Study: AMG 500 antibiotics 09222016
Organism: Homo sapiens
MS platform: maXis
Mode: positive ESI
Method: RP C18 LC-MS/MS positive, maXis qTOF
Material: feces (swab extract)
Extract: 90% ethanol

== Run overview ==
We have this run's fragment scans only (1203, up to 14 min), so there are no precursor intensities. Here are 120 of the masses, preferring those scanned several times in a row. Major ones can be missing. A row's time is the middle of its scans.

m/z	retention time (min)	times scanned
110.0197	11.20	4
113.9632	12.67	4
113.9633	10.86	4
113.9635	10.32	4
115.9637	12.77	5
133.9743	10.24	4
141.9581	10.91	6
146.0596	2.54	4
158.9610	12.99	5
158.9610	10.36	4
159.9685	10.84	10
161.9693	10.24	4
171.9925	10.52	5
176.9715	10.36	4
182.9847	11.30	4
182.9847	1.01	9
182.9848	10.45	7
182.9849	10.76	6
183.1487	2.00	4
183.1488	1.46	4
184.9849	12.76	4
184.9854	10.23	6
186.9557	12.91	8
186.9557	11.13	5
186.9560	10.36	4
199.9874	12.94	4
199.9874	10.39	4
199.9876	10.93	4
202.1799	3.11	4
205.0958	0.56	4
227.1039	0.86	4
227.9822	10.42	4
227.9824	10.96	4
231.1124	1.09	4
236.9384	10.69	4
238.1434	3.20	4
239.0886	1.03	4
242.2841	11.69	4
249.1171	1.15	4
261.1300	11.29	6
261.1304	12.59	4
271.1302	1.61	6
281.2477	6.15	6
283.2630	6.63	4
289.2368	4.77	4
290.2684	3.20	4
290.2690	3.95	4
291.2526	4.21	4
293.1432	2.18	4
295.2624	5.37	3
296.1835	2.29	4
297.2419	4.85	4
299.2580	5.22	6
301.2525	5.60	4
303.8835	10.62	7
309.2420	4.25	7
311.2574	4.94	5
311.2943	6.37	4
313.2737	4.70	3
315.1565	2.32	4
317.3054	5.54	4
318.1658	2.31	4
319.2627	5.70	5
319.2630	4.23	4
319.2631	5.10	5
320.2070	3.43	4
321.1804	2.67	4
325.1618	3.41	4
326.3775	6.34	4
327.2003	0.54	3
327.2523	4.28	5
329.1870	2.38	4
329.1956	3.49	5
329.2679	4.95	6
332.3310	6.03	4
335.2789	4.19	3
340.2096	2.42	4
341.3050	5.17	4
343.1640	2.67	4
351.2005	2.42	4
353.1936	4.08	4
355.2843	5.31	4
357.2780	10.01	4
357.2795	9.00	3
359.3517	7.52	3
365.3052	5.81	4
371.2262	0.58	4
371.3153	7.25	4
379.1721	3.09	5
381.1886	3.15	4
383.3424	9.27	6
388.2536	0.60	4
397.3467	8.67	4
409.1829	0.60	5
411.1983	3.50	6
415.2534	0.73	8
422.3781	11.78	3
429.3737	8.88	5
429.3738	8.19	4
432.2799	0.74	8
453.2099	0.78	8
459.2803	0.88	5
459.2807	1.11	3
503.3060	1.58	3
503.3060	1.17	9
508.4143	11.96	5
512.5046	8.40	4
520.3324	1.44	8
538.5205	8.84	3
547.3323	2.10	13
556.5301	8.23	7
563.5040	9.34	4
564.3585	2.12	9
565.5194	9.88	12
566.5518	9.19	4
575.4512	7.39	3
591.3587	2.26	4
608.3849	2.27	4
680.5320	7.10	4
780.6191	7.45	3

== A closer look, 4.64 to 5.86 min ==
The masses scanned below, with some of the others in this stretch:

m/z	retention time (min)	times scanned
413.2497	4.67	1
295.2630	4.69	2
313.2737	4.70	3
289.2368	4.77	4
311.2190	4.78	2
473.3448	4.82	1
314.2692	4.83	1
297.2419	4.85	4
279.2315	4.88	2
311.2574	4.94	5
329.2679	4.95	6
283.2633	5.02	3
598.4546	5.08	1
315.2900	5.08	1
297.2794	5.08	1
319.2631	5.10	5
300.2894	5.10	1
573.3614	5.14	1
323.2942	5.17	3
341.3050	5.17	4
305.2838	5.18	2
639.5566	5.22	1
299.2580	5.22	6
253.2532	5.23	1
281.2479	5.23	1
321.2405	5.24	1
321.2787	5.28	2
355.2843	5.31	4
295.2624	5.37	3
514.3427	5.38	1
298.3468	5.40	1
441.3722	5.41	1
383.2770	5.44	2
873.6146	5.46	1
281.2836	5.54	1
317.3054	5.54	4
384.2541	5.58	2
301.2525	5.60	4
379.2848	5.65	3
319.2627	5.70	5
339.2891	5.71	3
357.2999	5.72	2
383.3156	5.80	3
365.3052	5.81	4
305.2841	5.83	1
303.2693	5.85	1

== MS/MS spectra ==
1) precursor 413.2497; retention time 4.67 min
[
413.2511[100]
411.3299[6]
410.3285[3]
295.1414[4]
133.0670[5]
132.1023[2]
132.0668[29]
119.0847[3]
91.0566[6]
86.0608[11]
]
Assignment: Ion formula probably C22H37O7+. A better scan would help confirm this.

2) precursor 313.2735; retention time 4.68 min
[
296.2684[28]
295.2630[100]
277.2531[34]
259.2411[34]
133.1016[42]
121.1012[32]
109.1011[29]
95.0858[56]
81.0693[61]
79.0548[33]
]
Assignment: Ion C19H37O3+, likely [M+H]+ of C19H36O3; structure open. Confidence 0.79.
Fragment ions:
  295.2630 C19H35O2+ (loss of H2O)
  277.2531 C19H33O+ (loss of 2 H2O)
  259.2411 C19H31+ (loss of 3 H2O)
  133.1016 C10H13+
  121.1012 C9H13+
  109.1011 C8H13+
  95.0858 C7H11+
  81.0693 C6H9+
  79.0548 C6H7+

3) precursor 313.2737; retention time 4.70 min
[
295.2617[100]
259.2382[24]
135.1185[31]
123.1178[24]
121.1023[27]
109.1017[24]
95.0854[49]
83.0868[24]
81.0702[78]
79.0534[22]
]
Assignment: Ion C19H37O3+, likely [M+H]+ of C19H36O3; structure open. Confidence 0.79.
Fragment ions:
  295.2617 C19H35O2+ (loss of H2O)
  109.1017 C8H13+
  95.0854 C7H11+
  81.0702 C6H9+
  79.0534 C6H7+

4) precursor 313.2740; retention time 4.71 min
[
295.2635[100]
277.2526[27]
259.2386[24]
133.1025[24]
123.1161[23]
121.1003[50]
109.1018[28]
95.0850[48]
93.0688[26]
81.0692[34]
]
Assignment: Composition C19H37O3+; not identified further. Confidence 1.00.
Fragment ions:
  295.2635 C19H35O2+ (loss of H2O)
  277.2526 C19H33O+ (loss of 2 H2O)
  123.1161 C9H15+
  121.1003 C9H13+
  109.1018 C8H13+
  95.0850 C7H11+
  93.0688 C7H9+
  81.0692 C6H9+

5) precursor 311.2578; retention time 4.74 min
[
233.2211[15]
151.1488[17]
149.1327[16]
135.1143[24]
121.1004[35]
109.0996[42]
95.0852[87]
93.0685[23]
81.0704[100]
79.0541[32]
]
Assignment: Composition C19H35O3+; not identified further. Confidence 1.00. Likely class: Fatty Acyls.
Fragment ions:
  151.1488 C11H19+
  149.1327 C11H17+
  121.1004 C9H13+
  95.0852 C7H11+
  93.0685 C7H9+
  81.0704 C6H9+
  79.0541 C6H7+

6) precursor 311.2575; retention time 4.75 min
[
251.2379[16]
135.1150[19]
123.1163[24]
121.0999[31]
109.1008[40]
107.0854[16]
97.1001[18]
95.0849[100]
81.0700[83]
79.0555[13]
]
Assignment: Composition C19H35O3+; not identified further. Confidence 1.00.
Fragment ions:
  251.2379 C17H31O+ (loss of C2H4O2)
  123.1163 C9H15+
  121.0999 C9H13+
  109.1008 C8H13+
  107.0854 C8H11+
  97.1001 C7H13+
  95.0849 C7H11+
  81.0700 C6H9+

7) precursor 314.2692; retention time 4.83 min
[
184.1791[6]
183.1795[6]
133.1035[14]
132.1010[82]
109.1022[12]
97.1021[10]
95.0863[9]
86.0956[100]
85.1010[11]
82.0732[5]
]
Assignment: Ion C18H36NO3+, likely [M+H]+ of C18H35NO3; structure open. Confidence 0.94.
Fragment ions:
  132.1010 C6H14NO2+
  95.0863 C7H11+
  86.0956 C5H12N+
  85.1010 C6H13+

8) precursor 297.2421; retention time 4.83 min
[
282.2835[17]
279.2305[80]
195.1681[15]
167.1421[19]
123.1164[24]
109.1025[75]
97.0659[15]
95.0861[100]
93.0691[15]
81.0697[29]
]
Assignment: Composition C18H33O3+; not identified further. Confidence 1.00.
Fragment ions:
  279.2305 C18H31O2+ (loss of H2O)
  167.1421 C11H19O+
  123.1164 C9H15+
  95.0861 C7H11+
  93.0691 C7H9+
  81.0697 C6H9+

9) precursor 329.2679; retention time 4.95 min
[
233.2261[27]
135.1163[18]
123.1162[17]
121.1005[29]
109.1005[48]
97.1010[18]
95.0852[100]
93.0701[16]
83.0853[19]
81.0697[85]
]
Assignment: Tentatively Avocadene 1-acetate, C=CCCCCCCCCCCCC(O)CC(O)COC(C)=O or a related isomer (C19H36O4, [M+H]+). Confidence 0.67. Likely class: Fatty Acyls.
Fragment ions:
  233.2261 C17H29+
  135.1163 C10H15+
  123.1162 C9H15+
  121.1005 C9H13+
  109.1005 C8H13+
  97.1010 C7H13+
  95.0852 C7H11+
  93.0701 C7H9+
  83.0853 C6H11+
  81.0697 C6H9+

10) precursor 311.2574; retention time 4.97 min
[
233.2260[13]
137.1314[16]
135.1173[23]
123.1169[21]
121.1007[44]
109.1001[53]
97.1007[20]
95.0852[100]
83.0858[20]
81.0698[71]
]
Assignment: Appears at about the same time as scan 9, and the two masses fit one molecule, C19H36O4, as [M+H]+ there and [M+H-H2O]+ here. So this ion is probably C19H35O3+.
Fragment ions:
  233.2260 C17H29+ (loss of C2H6O3)
  137.1314 C10H17+
  135.1173 C10H15+
  123.1169 C9H15+
  121.1007 C9H13+
  109.1001 C8H13+
  97.1007 C7H13+
  95.0852 C7H11+
  83.0858 C6H11+
  81.0698 C6H9+

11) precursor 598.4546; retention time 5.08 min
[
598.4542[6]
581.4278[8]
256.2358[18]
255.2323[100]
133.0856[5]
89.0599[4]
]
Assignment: [M+NH4]+ of C30H60O10; probably CCCCCCCCCCCCCC(=O)OCCOCCOCCOCCOCCOCCOCCOCCO or a near isomer. Confidence 0.74.
Fragment ions:
  598.4542 C30H64NO10+ (precursor)
  581.4278 C30H61O10+ (loss of NH3)
  255.2323 C16H31O2+
  133.0856 C6H13O3+
  89.0599 C4H9O2+

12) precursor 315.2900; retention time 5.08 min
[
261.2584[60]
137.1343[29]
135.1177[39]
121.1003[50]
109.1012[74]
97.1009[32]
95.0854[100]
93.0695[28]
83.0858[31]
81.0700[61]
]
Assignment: Ion C19H39O3+, likely [M+H]+ of C19H38O3; structure open. Confidence 0.94.
Fragment ions:
  261.2584 C19H33+ (loss of 3 H2O)
  121.1003 C9H13+
  109.1012 C8H13+
  97.1009 C7H13+
  95.0854 C7H11+
  93.0695 C7H9+
  83.0858 C6H11+
  81.0700 C6H9+

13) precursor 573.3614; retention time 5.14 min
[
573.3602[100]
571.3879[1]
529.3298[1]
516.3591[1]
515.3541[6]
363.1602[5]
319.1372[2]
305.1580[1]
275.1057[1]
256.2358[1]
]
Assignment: Ion C28H54NaO10+, likely [M+Na]+ of C28H54O10; structure open. Confidence 0.92.
Fragment ions:
  573.3602 C28H54NaO10+ (precursor)
  529.3298 C26H50NaO9+ (loss of C2H4O)
  363.1602 C14H28NaO9+
Candidates for C28H54O10 [M+Na]+, with the chance of each:
  CCCCCCCCCCCCCC(=O)OCCOCCOCCOCCOCCOCCOCC(=O)O (in silico): 22%
  other: 78%

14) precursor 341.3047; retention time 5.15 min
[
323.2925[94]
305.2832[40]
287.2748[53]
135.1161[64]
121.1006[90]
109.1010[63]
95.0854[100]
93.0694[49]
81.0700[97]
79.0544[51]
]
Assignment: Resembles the [M+H]+ spectrum of heptadeca-6,16-diene-1,2,4-triol (C=CCCCCCCCCC=CCC(O)CC(O)CO, m/z 285.2424); the precursor differs by +C4H8. (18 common, 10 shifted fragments) So [M+H]+ of C21H40O3. The link is tentative.
Fragment ions:
  323.2925 C21H39O2+ (loss of H2O)
  305.2832 C21H37O+ (loss of 2 H2O)
  135.1161 C10H15+
  121.1006 C9H13+
  109.1010 C8H13+
  95.0854 C7H11+
  93.0694 C7H9+
  81.0700 C6H9+
  79.0544 C6H7+

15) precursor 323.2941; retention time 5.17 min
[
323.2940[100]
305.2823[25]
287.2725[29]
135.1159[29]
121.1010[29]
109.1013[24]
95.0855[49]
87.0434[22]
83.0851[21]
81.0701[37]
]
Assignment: Appears at about the same time as scan 14, and the two masses fit one molecule, C21H40O3, as [M+H]+ there and [M+H-H2O]+ here. The ion is then C21H39O2+.
Fragment ions:
  323.2940 C21H39O2+ (precursor)
  305.2823 C21H37O+ (loss of H2O)
  287.2725 C21H35+ (loss of 2 H2O)
  135.1159 C10H15+
  121.1010 C9H13+
  109.1013 C8H13+
  95.0855 C7H11+
  87.0434 C4H7O2+
  83.0851 C6H11+
  81.0701 C6H9+

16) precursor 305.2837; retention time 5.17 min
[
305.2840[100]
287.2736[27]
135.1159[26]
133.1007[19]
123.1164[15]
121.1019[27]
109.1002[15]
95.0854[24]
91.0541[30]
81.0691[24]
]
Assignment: Comes out with scan 14, and together they fit one molecule, C21H40O3, as [M+H]+ there and [M+H-2H2O]+ here. That would make the ion C21H37O+.
Fragment ions:
  305.2840 C21H37O+ (precursor)
  287.2736 C21H35+ (loss of H2O)
  135.1159 C10H15+
  133.1007 C10H13+
  123.1164 C9H15+
  121.1019 C9H13+
  109.1002 C8H13+
  95.0854 C7H11+
  91.0541 C7H7+
  81.0691 C6H9+

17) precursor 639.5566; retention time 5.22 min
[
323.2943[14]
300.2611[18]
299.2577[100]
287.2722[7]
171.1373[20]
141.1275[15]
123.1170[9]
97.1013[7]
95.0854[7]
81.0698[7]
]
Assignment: Formula candidates: C39H75O6+, score 0.66. The first would be C39H74O6 as [M+H]+. If C39H75O6+: fragment formulas: 323.2943 C21H39O2+, 299.2577 C18H35O3+, 287.2722 C21H35+, 171.1373 C10H19O2+, 141.1275 C9H17O+, 123.1170 C9H15+, 97.1013 C7H13+, 95.0854 C7H11+, 81.0698 C6H9+. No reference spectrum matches.

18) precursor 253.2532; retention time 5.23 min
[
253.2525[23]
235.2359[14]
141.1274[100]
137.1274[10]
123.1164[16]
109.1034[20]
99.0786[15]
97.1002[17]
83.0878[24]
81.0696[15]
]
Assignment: Ion formula probably C17H33O+. A better scan would help confirm this. Confidence 0.89.
Fragment ions:
  253.2525 C17H33O+ (precursor)
  141.1274 C9H17O+
  123.1164 C9H15+
  97.1002 C7H13+
  81.0696 C6H9+

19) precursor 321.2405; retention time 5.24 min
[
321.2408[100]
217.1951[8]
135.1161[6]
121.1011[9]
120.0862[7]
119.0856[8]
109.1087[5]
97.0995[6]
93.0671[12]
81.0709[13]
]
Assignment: Composition C18H34NaO3+; not identified further. This ion alone may not settle the call.

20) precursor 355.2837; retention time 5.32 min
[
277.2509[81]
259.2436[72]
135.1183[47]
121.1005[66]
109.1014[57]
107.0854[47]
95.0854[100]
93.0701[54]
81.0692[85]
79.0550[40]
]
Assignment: Ion C21H39O4+, likely [M+H]+ of C21H38O4; structure open. Confidence 0.73.
Fragment ions:
  277.2509 C19H33O+ (loss of C2H6O3)
  121.1005 C9H13+
  109.1014 C8H13+
  107.0854 C8H11+
  95.0854 C7H11+
  93.0701 C7H9+
  81.0692 C6H9+
  79.0550 C6H7+

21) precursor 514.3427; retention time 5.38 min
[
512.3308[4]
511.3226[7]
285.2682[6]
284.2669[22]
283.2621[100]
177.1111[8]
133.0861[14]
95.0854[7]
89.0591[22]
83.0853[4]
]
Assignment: Small ions: 133.0861 C6H13O3+, 95.0854 C7H11+, 89.0591 C4H9O2+. Possible markers: 89.0591 (polyethylene glycol unit). No formula scored well. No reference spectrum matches.

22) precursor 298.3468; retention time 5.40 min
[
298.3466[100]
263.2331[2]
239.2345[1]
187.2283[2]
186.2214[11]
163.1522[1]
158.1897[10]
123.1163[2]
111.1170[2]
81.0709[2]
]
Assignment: Composition C20H44N+; not identified further. Confidence 0.97. Likely class: Organonitrogen compounds.
Fragment ions:
  298.3466 C20H44N+ (precursor)
  186.2214 C12H28N+
  158.1897 C10H24N+
  111.1170 C8H15+

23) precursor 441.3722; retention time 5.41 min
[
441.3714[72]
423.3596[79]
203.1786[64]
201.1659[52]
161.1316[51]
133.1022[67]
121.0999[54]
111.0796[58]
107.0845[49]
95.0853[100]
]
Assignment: Composition C30H49O2+; not identified further. Confidence 1.00. Likely class: Prenol lipids.
Fragment ions:
  441.3714 C30H49O2+ (precursor)
  423.3596 C30H47O+ (loss of H2O)
  203.1786 C15H23+
  161.1316 C12H17+
  121.0999 C9H13+
  111.0796 C7H11O+
  107.0845 C8H11+
  95.0853 C7H11+

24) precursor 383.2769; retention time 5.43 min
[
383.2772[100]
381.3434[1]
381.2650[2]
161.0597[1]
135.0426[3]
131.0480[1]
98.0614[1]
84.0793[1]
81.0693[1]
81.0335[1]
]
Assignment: Small ions: 84.0793 C5H10N+, 81.0693 C6H9+. Possible markers: 84.0793 (lysine or pipecolate immonium). No formula scored well. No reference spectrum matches.

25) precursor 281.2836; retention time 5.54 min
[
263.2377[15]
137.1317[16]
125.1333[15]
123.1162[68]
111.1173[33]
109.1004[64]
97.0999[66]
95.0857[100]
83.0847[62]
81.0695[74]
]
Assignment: Composition C19H37O+; not identified further. Confidence 1.00.
Fragment ions:
  137.1317 C10H17+
  123.1162 C9H15+
  111.1173 C8H15+
  109.1004 C8H13+
  97.0999 C7H13+
  95.0857 C7H11+
  83.0847 C6H11+
  81.0695 C6H9+

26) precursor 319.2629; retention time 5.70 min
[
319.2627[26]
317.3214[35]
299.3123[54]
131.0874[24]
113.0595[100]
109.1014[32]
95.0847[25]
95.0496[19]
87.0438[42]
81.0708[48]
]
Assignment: Composition C21H35O2+; not identified further. Confidence 0.99.
Fragment ions:
  319.2627 C21H35O2+ (precursor)
  113.0595 C6H9O2+
  109.1014 C8H13+
  95.0847 C7H11+
  95.0496 C6H7O+
  87.0438 C4H7O2+
  81.0708 C6H9+
Candidates, with the chance of each:
  3alpha-hydroxy-5alpha-pregnan-20-one, CC(=O)C1CCC2C3CCC4CC(O)CCC4(C)C3CCC12C as [M+H]+: 25%
  CC1CC(=O)CC2CCC3C(CCC4(C)C3CCC4(C)O)C12C as [M+H]+: 7%
  Pregnanetriol, CC(O)C1(O)CCC2C3CCC4CC(O)CCC4(C)C3CCC21C as [M+H-H2O]+: 5%
  other: 63%

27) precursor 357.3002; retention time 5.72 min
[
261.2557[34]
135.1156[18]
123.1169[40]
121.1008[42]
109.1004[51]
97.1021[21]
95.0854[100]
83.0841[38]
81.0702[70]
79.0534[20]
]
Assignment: Ion C21H41O4+, likely [M+H]+ of C21H40O4; structure open. Confidence 0.91.
Fragment ions:
  261.2557 C19H33+
  135.1156 C10H15+
  123.1169 C9H15+
  121.1008 C9H13+
  109.1004 C8H13+
  95.0854 C7H11+
  81.0702 C6H9+
  79.0534 C6H7+

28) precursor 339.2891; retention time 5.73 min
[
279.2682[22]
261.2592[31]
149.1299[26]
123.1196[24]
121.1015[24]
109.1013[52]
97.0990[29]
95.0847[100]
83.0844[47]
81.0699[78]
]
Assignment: Elutes with scan 27, and together they fit one molecule, C21H40O4, as [M+H]+ there and [M+H-H2O]+ here. The ion is then C21H39O3+.
Fragment ions:
  279.2682 C19H35O+ (loss of C2H4O2)
  121.1015 C9H13+
  109.1013 C8H13+
  95.0847 C7H11+
  83.0844 C6H11+
  81.0699 C6H9+

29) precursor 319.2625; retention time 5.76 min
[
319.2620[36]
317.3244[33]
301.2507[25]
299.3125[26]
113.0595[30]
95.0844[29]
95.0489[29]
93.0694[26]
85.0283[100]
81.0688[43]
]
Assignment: Composition C21H35O2+; not identified further. Confidence 0.99.
Fragment ions:
  319.2620 C21H35O2+ (precursor)
  301.2507 C21H33O+ (loss of H2O)
  113.0595 C6H9O2+
  95.0844 C7H11+
  95.0489 C6H7O+
  93.0694 C7H9+
  85.0283 C4H5O2+
  81.0688 C6H9+

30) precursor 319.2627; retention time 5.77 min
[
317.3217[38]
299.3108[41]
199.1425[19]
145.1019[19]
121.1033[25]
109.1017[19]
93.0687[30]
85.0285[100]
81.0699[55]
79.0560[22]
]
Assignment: Composition C21H35O2+; not identified further. Confidence 1.00.
Fragment ions:
  109.1017 C8H13+
  93.0687 C7H9+
  85.0285 C4H5O2+
  81.0699 C6H9+
Candidates for C21H34O2 [M+H]+, with the chance of each:
  3alpha-hydroxy-5alpha-pregnan-20-one, CC(=O)C1CCC2C3CCC4CC(O)CCC4(C)C3CCC12C: 7%
  CC1CC(=O)CC2CCC3C(CCC4(C)C3CCC4(C)O)C12C: 5%
  CCCCCC=CCC=CCC=CCC1CC1CCCC(=O)O: 5%
  1-Hydroxy-2,5,12,15-heneicosatetraen-4-one, CCCCCC=CCC=CCCCCCC=CC(=O)C=CCO: 4%
  other: 79%

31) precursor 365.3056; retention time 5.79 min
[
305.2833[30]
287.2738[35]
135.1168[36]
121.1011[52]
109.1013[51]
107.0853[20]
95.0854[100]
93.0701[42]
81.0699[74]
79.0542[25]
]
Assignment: Composition C23H41O3+; not identified further. Confidence 1.00.
Fragment ions:
  305.2833 C21H37O+ (loss of C2H4O2)
  287.2738 C21H35+ (loss of C2H6O3)
  135.1168 C10H15+
  121.1011 C9H13+
  109.1013 C8H13+
  107.0853 C8H11+
  95.0854 C7H11+
  93.0701 C7H9+
  81.0699 C6H9+
  79.0542 C6H7+

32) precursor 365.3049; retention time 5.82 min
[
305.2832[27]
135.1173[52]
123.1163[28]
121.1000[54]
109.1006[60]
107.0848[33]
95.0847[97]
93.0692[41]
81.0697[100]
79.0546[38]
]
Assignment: Composition C23H41O3+; not identified further. Confidence 1.00.
Fragment ions:
  305.2832 C21H37O+ (loss of C2H4O2)
  135.1173 C10H15+
  123.1163 C9H15+
  121.1000 C9H13+
  109.1006 C8H13+
  107.0848 C8H11+
  95.0847 C7H11+
  93.0692 C7H9+
  81.0697 C6H9+
  79.0546 C6H7+

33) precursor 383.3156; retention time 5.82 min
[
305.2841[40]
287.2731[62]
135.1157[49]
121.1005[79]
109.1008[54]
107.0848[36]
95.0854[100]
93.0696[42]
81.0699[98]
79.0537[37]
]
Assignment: Level 3: related to the [M+H]+ ion of Avocadene 2-acetate, C=CCCCCCCCCCCCC(O)CC(CO)OC(C)=O, with +C4H6 (+54.0470 Da). (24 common, 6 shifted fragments) Likely C23H42O4, observed as [M+H]+. Treat the relationship as a lead only.
Fragment ions:
  305.2841 C21H37O+ (loss of C2H6O3)
  287.2731 C21H35+
  135.1157 C10H15+
  121.1005 C9H13+
  109.1008 C8H13+
  107.0848 C8H11+
  95.0854 C7H11+
  93.0696 C7H9+
  81.0699 C6H9+
  79.0537 C6H7+

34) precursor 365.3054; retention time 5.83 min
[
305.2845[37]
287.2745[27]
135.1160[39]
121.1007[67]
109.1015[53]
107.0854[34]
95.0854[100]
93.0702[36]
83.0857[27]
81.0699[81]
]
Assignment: Elutes with scan 33, and the two masses fit one molecule, C23H42O4, as [M+H]+ there and [M+H-H2O]+ here. That would make the ion C23H41O3+.
Fragment ions:
  305.2845 C21H37O+ (loss of C2H4O2)
  287.2745 C21H35+ (loss of C2H6O3)
  135.1160 C10H15+
  121.1007 C9H13+
  109.1015 C8H13+
  107.0854 C8H11+
  95.0854 C7H11+
  93.0702 C7H9+
  83.0857 C6H11+
  81.0699 C6H9+

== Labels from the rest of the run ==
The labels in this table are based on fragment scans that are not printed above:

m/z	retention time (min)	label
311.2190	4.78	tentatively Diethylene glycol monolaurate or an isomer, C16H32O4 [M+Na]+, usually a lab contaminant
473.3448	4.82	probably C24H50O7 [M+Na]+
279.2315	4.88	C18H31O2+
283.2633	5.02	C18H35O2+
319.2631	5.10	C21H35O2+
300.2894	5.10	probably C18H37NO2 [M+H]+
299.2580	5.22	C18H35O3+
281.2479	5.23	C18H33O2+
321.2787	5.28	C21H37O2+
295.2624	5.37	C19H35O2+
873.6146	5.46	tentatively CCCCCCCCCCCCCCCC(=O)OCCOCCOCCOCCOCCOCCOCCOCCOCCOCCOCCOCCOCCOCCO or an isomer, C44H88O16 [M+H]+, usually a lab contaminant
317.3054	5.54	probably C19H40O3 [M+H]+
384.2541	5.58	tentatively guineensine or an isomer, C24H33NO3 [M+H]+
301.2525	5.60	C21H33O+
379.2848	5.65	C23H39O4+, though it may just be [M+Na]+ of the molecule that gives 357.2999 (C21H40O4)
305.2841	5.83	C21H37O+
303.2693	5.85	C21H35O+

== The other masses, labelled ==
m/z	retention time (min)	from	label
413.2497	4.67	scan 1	tentatively C22H37O7+
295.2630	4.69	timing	probably [M+H-H2O]+ of the molecule that gives 313.2737 (C19H36O3)
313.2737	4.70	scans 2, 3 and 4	probably C19H36O3 [M+H]+
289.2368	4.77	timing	probably [M+H]+ of the molecule that gives 311.2190 (tentatively Diethylene glycol monolaurate or an isomer), usually a lab contaminant
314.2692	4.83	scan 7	probably C18H35NO3 [M+H]+
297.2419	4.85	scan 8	C18H33O3+
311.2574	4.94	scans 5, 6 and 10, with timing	probably [M+H-H2O]+ of the molecule that gives 329.2679 (tentatively Avocadene 1-acetate or an isomer)
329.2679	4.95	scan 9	tentatively Avocadene 1-acetate or an isomer, C19H36O4 [M+H]+
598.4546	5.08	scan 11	likely CCCCCCCCCCCCCC(=O)OCCOCCOCCOCCOCCOCCOCCOCCO or an isomer, C30H60O10 [M+NH4]+, usually a lab contaminant
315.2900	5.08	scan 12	probably C19H38O3 [M+H]+
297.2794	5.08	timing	probably [M+H-H2O]+ of the molecule that gives 315.2900 (C19H38O3)
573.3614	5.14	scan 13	probably C28H54O10 [M+Na]+
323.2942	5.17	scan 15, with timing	probably [M+H-H2O]+ of the molecule that gives 341.3050 (C21H40O3)
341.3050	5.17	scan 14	probably C21H40O3 [M+H]+
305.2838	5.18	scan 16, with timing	probably [M+H-2H2O]+ of the molecule that gives 341.3050 (C21H40O3)
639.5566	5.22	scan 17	unknown
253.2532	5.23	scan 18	tentatively C17H33O+
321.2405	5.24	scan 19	probably C18H34NaO3+
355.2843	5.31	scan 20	probably C21H38O4 [M+H]+
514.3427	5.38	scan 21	unknown
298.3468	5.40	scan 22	C20H44N+
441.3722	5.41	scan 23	C30H49O2+
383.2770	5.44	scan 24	unknown
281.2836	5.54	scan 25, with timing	probably [M+H-2H2O]+ of the molecule that gives 317.3054 (C19H40O3)
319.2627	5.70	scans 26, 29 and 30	C21H35O2+
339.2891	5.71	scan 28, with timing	probably [M+H-H2O]+ of the molecule that gives 357.2999 (C21H40O4)
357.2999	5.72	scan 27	probably C21H40O4 [M+H]+
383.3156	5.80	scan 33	probably C23H42O4 [M+H]+
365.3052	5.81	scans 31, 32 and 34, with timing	probably [M+H-H2O]+ of the molecule that gives 383.3156 (C23H42O4)

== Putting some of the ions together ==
- At 4.70 min, 2 masses probably come from one molecule, C19H36O3: 313.2737 [M+H]+ and 295.2630 [M+H-H2O]+.
- At 4.78 min, 2 masses probably come from one molecule, tentatively Diethylene glycol monolaurate or an isomer (C16H32O4), usually a lab contaminant: 311.2190 [M+Na]+ and 289.2368 [M+H]+.
- At 4.95 min, 2 masses probably come from one molecule, tentatively Avocadene 1-acetate or an isomer (C19H36O4): 329.2679 [M+H]+ and 311.2574 [M+H-H2O]+.
- At 5.08 min, 2 masses probably come from one molecule, C19H38O3: 315.2900 [M+H]+ and 297.2794 [M+H-H2O]+.
- At 5.17 min, 3 masses probably come from one molecule, C21H40O3: 341.3050 [M+H]+, 323.2942 [M+H-H2O]+ and 305.2838 [M+H-2H2O]+.
- At 5.54 min, 2 masses probably come from one molecule, C19H40O3: 317.3054 [M+H]+ and 281.2836 [M+H-2H2O]+.
- At 5.72 min, 2 masses probably come from one molecule, C21H40O4: 357.2999 [M+H]+ and 339.2891 [M+H-H2O]+.
- At 5.80 min, 2 masses probably come from one molecule, C23H42O4: 383.3156 [M+H]+ and 365.3052 [M+H-H2O]+.